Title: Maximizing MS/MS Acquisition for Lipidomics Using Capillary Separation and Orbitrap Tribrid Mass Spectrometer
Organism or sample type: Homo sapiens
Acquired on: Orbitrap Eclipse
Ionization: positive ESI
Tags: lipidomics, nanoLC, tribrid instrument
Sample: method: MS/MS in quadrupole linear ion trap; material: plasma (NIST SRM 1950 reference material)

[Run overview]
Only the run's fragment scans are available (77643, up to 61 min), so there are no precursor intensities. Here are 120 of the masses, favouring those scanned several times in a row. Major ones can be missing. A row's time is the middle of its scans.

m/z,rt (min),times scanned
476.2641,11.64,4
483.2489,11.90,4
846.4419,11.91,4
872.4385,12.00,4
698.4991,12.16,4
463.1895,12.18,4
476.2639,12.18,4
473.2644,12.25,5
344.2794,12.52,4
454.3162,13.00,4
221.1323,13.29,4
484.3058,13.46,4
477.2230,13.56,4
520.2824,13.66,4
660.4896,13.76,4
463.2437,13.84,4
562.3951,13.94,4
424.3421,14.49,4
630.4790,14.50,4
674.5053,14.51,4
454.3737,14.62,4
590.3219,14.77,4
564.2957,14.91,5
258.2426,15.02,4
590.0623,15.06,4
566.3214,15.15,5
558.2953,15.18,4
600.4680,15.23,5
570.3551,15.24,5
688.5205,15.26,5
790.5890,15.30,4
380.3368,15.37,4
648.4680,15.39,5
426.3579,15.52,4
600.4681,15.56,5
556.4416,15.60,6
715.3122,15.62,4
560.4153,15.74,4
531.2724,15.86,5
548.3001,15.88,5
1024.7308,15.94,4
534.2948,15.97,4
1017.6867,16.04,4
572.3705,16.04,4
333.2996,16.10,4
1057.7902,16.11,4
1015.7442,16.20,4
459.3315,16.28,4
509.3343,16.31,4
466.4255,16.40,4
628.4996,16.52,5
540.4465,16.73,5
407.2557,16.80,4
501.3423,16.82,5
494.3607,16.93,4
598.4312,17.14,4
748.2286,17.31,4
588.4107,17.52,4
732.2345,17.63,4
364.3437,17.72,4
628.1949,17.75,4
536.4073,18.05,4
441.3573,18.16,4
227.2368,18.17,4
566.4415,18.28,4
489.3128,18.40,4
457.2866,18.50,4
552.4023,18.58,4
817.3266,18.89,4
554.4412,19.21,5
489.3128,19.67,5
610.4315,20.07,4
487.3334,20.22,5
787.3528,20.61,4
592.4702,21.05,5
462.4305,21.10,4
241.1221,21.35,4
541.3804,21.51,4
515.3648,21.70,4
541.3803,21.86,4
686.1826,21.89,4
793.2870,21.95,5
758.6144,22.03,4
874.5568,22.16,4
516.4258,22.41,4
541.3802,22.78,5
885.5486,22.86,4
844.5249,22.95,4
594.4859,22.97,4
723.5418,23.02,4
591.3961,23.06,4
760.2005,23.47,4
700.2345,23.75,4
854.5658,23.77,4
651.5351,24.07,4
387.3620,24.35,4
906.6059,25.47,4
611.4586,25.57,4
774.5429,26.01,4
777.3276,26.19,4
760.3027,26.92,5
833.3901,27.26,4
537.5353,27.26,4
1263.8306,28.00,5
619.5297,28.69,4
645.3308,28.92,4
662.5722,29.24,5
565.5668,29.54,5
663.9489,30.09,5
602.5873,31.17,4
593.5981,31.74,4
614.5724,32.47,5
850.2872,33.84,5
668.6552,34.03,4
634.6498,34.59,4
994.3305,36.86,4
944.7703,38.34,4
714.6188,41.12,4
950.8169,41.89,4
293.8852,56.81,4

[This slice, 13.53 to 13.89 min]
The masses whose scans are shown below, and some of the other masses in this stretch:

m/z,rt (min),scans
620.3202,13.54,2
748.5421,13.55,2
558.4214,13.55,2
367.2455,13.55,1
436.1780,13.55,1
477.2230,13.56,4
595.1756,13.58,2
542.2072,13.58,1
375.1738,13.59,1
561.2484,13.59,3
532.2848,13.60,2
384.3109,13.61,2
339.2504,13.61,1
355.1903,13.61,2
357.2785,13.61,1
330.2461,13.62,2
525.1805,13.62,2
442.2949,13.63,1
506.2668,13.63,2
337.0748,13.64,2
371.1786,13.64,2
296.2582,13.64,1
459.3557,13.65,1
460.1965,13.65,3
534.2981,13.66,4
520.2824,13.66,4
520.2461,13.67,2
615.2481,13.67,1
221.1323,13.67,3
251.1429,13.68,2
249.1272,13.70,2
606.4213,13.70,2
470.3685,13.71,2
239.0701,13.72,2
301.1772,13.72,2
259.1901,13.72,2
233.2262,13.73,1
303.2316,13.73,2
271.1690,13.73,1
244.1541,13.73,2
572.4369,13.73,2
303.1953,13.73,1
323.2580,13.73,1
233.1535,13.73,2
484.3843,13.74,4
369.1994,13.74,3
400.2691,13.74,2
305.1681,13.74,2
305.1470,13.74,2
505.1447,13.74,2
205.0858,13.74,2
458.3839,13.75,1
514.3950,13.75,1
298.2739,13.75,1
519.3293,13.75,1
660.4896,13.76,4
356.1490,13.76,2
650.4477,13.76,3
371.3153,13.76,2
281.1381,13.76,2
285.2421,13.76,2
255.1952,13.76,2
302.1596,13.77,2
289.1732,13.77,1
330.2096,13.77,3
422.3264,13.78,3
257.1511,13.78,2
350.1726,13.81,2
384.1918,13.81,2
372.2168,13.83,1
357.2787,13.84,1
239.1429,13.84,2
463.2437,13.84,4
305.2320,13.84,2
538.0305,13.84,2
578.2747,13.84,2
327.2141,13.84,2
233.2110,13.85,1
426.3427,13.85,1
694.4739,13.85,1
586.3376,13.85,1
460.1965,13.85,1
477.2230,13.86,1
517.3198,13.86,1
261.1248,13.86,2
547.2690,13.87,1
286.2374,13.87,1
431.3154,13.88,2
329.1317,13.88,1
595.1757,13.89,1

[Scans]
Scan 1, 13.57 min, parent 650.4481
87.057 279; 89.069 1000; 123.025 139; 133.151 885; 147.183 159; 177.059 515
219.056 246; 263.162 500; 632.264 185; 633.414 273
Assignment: Best ion formula, uncertain: C33H64NO11+. A better scan would help confirm this.

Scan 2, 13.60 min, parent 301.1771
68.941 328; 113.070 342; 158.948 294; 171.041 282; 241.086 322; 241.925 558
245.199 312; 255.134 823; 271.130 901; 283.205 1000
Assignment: Neutral losses: C2H6O to 255.134.

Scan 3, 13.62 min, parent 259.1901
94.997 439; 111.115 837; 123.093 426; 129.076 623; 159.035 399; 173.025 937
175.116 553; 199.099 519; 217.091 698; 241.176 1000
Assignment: No confident match or formula.

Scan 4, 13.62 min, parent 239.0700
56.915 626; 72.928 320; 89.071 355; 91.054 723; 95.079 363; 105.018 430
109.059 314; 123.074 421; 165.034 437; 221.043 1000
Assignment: Not annotated.

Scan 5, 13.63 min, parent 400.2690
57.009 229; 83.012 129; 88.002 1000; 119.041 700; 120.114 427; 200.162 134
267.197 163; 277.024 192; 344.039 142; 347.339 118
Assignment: Best ion formula, uncertain: C21H38NO6+. Much of the strong signal is not assigned to this ion.

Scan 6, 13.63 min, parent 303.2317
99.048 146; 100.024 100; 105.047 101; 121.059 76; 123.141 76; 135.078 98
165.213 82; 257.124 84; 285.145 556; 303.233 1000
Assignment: Unassigned.

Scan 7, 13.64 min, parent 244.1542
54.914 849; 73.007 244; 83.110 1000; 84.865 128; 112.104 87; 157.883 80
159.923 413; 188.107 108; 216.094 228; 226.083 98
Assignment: Best ion formula, uncertain: C12H22NO4+. Much of the strong signal is not assigned to this ion.

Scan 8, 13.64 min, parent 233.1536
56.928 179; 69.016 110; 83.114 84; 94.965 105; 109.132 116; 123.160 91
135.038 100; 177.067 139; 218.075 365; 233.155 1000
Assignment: Unassigned.

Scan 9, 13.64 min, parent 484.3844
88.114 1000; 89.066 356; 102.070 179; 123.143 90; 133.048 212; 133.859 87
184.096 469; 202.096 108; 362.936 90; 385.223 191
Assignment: Composition C24H54NO8+; not identified further. A better scan would help confirm this. Much of the strong signal is not assigned to this ion.

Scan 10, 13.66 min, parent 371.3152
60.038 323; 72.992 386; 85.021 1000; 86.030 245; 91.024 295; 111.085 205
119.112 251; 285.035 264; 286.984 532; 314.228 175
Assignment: Best ion formula, uncertain: C22H43O4+. A better scan would help confirm this. Much of the strong signal is not assigned to this ion.

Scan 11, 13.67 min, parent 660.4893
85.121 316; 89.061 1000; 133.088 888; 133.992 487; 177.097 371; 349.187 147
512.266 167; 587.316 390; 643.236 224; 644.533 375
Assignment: Best ion formula, uncertain: C32H70NO12+. Much of the strong signal is not assigned to this ion.

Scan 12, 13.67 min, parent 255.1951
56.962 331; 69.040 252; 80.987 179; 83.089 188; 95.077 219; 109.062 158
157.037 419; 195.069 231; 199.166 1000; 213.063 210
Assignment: Best ion formula, uncertain: C15H27O3+. A better scan would help confirm this. Much of the strong signal is not assigned to this ion.

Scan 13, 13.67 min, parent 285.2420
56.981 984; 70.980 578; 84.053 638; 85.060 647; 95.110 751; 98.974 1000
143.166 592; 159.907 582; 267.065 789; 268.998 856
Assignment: No confident match or formula.

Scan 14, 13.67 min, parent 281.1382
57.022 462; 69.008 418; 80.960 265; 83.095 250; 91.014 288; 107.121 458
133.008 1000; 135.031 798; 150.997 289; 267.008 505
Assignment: Composition C15H21O5+; not identified further. A better scan would help confirm this. Much of the strong signal is not assigned to this ion.

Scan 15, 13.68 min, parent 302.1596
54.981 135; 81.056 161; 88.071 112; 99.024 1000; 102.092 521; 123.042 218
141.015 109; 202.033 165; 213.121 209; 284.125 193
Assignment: Composition C14H24NO6+; not identified further. A better scan would help confirm this.

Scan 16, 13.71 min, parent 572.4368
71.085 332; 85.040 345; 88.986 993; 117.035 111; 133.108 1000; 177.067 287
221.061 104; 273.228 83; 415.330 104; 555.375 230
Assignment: Composition C28H62NO10+; not identified further. A better scan would help confirm this.

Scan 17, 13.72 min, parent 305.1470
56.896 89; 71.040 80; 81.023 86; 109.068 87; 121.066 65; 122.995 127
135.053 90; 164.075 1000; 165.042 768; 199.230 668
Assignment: Best ion formula, uncertain: C14H22N2NaO4+. Another ion of the same compound would help confirm this.

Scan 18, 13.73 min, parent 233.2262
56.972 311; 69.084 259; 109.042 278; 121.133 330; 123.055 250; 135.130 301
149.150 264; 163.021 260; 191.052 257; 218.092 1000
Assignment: Unassigned.

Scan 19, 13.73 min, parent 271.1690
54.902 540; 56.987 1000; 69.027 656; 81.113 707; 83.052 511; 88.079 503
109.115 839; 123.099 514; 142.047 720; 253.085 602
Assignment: Neutral losses: C6H10O5 to 109.115.

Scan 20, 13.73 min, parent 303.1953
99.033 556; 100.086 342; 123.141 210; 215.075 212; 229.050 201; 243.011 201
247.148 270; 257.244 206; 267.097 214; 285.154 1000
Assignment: Best ion formula, uncertain: C19H27O3+.

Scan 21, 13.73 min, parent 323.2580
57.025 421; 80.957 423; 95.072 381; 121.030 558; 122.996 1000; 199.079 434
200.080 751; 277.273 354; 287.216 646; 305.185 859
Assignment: No annotation.

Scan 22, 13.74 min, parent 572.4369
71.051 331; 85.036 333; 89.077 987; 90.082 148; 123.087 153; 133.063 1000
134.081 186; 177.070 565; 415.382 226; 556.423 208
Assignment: Composition C28H62NO10+; not identified further. A better scan would help confirm this. Much of the strong signal is not assigned to this ion.

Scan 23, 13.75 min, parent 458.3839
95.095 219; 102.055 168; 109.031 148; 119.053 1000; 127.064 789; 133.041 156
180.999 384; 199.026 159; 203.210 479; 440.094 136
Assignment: Not annotated.

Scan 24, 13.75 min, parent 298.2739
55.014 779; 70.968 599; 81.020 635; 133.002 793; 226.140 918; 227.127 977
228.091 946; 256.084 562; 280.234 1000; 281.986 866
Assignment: Best ion formula, uncertain: C18H36NO2+. Much of the strong signal is not assigned to this ion.

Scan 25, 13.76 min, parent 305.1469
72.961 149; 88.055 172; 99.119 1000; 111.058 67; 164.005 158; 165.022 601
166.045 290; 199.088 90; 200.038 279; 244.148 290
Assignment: Best ion formula, uncertain: C14H22N2NaO4+. Another ion of the same compound would help confirm this. Much of the strong signal is not assigned to this ion.

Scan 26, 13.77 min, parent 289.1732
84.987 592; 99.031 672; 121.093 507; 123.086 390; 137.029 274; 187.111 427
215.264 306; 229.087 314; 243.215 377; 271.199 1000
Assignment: Unassigned.

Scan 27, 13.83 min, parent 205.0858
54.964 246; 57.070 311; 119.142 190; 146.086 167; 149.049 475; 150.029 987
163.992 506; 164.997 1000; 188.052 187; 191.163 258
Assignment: Best ion formula, uncertain: C12H13O3+. Much of the strong signal is not assigned to this ion.

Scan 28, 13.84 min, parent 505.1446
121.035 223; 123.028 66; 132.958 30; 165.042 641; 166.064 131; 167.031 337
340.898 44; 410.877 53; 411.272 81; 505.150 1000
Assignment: Unknown.

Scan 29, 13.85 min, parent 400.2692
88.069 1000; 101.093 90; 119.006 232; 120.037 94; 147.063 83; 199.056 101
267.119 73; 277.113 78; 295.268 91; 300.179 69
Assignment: Best ion formula, uncertain: C21H38NO6+. Much of the strong signal is not assigned to this ion.

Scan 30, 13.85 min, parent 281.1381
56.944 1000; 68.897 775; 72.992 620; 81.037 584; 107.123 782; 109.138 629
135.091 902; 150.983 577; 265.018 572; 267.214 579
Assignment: Unknown.

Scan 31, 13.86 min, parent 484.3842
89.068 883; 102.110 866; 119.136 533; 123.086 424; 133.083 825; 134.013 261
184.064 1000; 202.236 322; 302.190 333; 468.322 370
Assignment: Composition C24H54NO8+; not identified further. A better scan would help confirm this. Much of the strong signal is not assigned to this ion.

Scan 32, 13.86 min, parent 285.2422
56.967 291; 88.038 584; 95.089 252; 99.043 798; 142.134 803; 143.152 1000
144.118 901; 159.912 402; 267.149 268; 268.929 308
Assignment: Best ion formula, uncertain: C17H33O3+. Much of the strong signal is not assigned to this ion.

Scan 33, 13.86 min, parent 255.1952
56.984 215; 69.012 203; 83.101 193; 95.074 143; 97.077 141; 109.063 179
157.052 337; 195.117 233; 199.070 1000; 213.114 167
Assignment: Best ion formula, uncertain: C15H27O3+. A better scan would help confirm this. Much of the strong signal is not assigned to this ion.

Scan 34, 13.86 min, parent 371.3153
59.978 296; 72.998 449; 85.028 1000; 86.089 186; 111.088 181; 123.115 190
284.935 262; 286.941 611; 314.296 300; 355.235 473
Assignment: Best ion formula, uncertain: C22H43O4+. Much of the strong signal is not assigned to this ion.

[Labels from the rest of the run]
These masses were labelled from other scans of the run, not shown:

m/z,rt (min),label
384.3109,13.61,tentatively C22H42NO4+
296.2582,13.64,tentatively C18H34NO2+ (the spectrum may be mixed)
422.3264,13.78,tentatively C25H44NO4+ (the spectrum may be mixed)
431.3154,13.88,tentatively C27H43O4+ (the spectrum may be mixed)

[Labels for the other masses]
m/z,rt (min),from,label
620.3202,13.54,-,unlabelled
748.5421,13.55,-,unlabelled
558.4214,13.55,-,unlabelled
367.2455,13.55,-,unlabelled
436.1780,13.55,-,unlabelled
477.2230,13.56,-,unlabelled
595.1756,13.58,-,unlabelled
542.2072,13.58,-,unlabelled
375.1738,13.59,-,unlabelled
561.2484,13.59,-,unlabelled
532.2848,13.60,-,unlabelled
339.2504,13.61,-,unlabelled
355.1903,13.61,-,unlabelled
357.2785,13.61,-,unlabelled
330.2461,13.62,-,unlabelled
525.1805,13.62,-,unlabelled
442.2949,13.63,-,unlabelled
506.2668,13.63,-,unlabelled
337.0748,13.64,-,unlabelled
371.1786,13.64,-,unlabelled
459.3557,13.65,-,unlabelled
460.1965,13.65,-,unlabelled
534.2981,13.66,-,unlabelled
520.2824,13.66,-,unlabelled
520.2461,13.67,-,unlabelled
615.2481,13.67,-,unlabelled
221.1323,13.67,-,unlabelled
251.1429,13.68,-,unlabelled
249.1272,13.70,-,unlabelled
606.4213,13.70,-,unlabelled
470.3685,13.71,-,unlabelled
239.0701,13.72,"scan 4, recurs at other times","unlabelled (perhaps background, or a peak's tail)"
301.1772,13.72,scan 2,unlabelled
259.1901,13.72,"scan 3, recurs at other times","unlabelled (perhaps background, or a peak's tail)"
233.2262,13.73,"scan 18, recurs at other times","unlabelled (perhaps background, or a peak's tail)"
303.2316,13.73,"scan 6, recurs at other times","unlabelled (perhaps background, or a peak's tail)"
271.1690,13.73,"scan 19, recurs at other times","unlabelled (perhaps background, or a peak's tail)"
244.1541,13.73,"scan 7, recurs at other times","tentatively C12H22NO4+ (the spectrum may be mixed) (perhaps background, or a peak's tail)"
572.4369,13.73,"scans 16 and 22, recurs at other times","probably C28H62NO10+ (perhaps background, or a peak's tail)"
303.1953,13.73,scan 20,tentatively C19H27O3+
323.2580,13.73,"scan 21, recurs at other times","unlabelled (perhaps background, or a peak's tail)"
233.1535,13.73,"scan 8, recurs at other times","unlabelled (perhaps background, or a peak's tail)"
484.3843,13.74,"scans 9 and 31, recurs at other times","probably C24H54NO8+ (the spectrum may be mixed) (perhaps background, or a peak's tail)"
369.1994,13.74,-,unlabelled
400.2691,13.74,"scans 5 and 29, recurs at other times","tentatively C21H38NO6+ (the spectrum may be mixed) (perhaps background, or a peak's tail)"
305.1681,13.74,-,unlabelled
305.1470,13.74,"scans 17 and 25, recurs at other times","tentatively C14H22N2NaO4+ (perhaps background, or a peak's tail)"
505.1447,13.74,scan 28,unlabelled
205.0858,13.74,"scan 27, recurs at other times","tentatively C12H13O3+ (the spectrum may be mixed) (perhaps background, or a peak's tail)"
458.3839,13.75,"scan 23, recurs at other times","unlabelled (perhaps background, or a peak's tail)"
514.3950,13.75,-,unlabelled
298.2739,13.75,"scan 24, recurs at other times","tentatively C18H36NO2+ (the spectrum may be mixed) (perhaps background, or a peak's tail)"
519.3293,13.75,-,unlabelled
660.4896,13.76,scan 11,tentatively C32H70NO12+ (the spectrum may be mixed)
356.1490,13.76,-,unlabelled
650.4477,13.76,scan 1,tentatively C33H64NO11+
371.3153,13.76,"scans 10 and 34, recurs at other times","tentatively C22H43O4+ (the spectrum may be mixed) (perhaps background, or a peak's tail)"
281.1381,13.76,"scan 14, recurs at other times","probably C15H21O5+ (the spectrum may be mixed) (perhaps background, or a peak's tail)"
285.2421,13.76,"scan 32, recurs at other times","tentatively C17H33O3+ (the spectrum may be mixed) (perhaps background, or a peak's tail)"
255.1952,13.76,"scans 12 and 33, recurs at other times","tentatively C15H27O3+ (the spectrum may be mixed) (perhaps background, or a peak's tail)"
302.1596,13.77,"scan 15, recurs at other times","probably C14H24NO6+ (perhaps background, or a peak's tail)"
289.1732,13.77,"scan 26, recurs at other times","unlabelled (perhaps background, or a peak's tail)"
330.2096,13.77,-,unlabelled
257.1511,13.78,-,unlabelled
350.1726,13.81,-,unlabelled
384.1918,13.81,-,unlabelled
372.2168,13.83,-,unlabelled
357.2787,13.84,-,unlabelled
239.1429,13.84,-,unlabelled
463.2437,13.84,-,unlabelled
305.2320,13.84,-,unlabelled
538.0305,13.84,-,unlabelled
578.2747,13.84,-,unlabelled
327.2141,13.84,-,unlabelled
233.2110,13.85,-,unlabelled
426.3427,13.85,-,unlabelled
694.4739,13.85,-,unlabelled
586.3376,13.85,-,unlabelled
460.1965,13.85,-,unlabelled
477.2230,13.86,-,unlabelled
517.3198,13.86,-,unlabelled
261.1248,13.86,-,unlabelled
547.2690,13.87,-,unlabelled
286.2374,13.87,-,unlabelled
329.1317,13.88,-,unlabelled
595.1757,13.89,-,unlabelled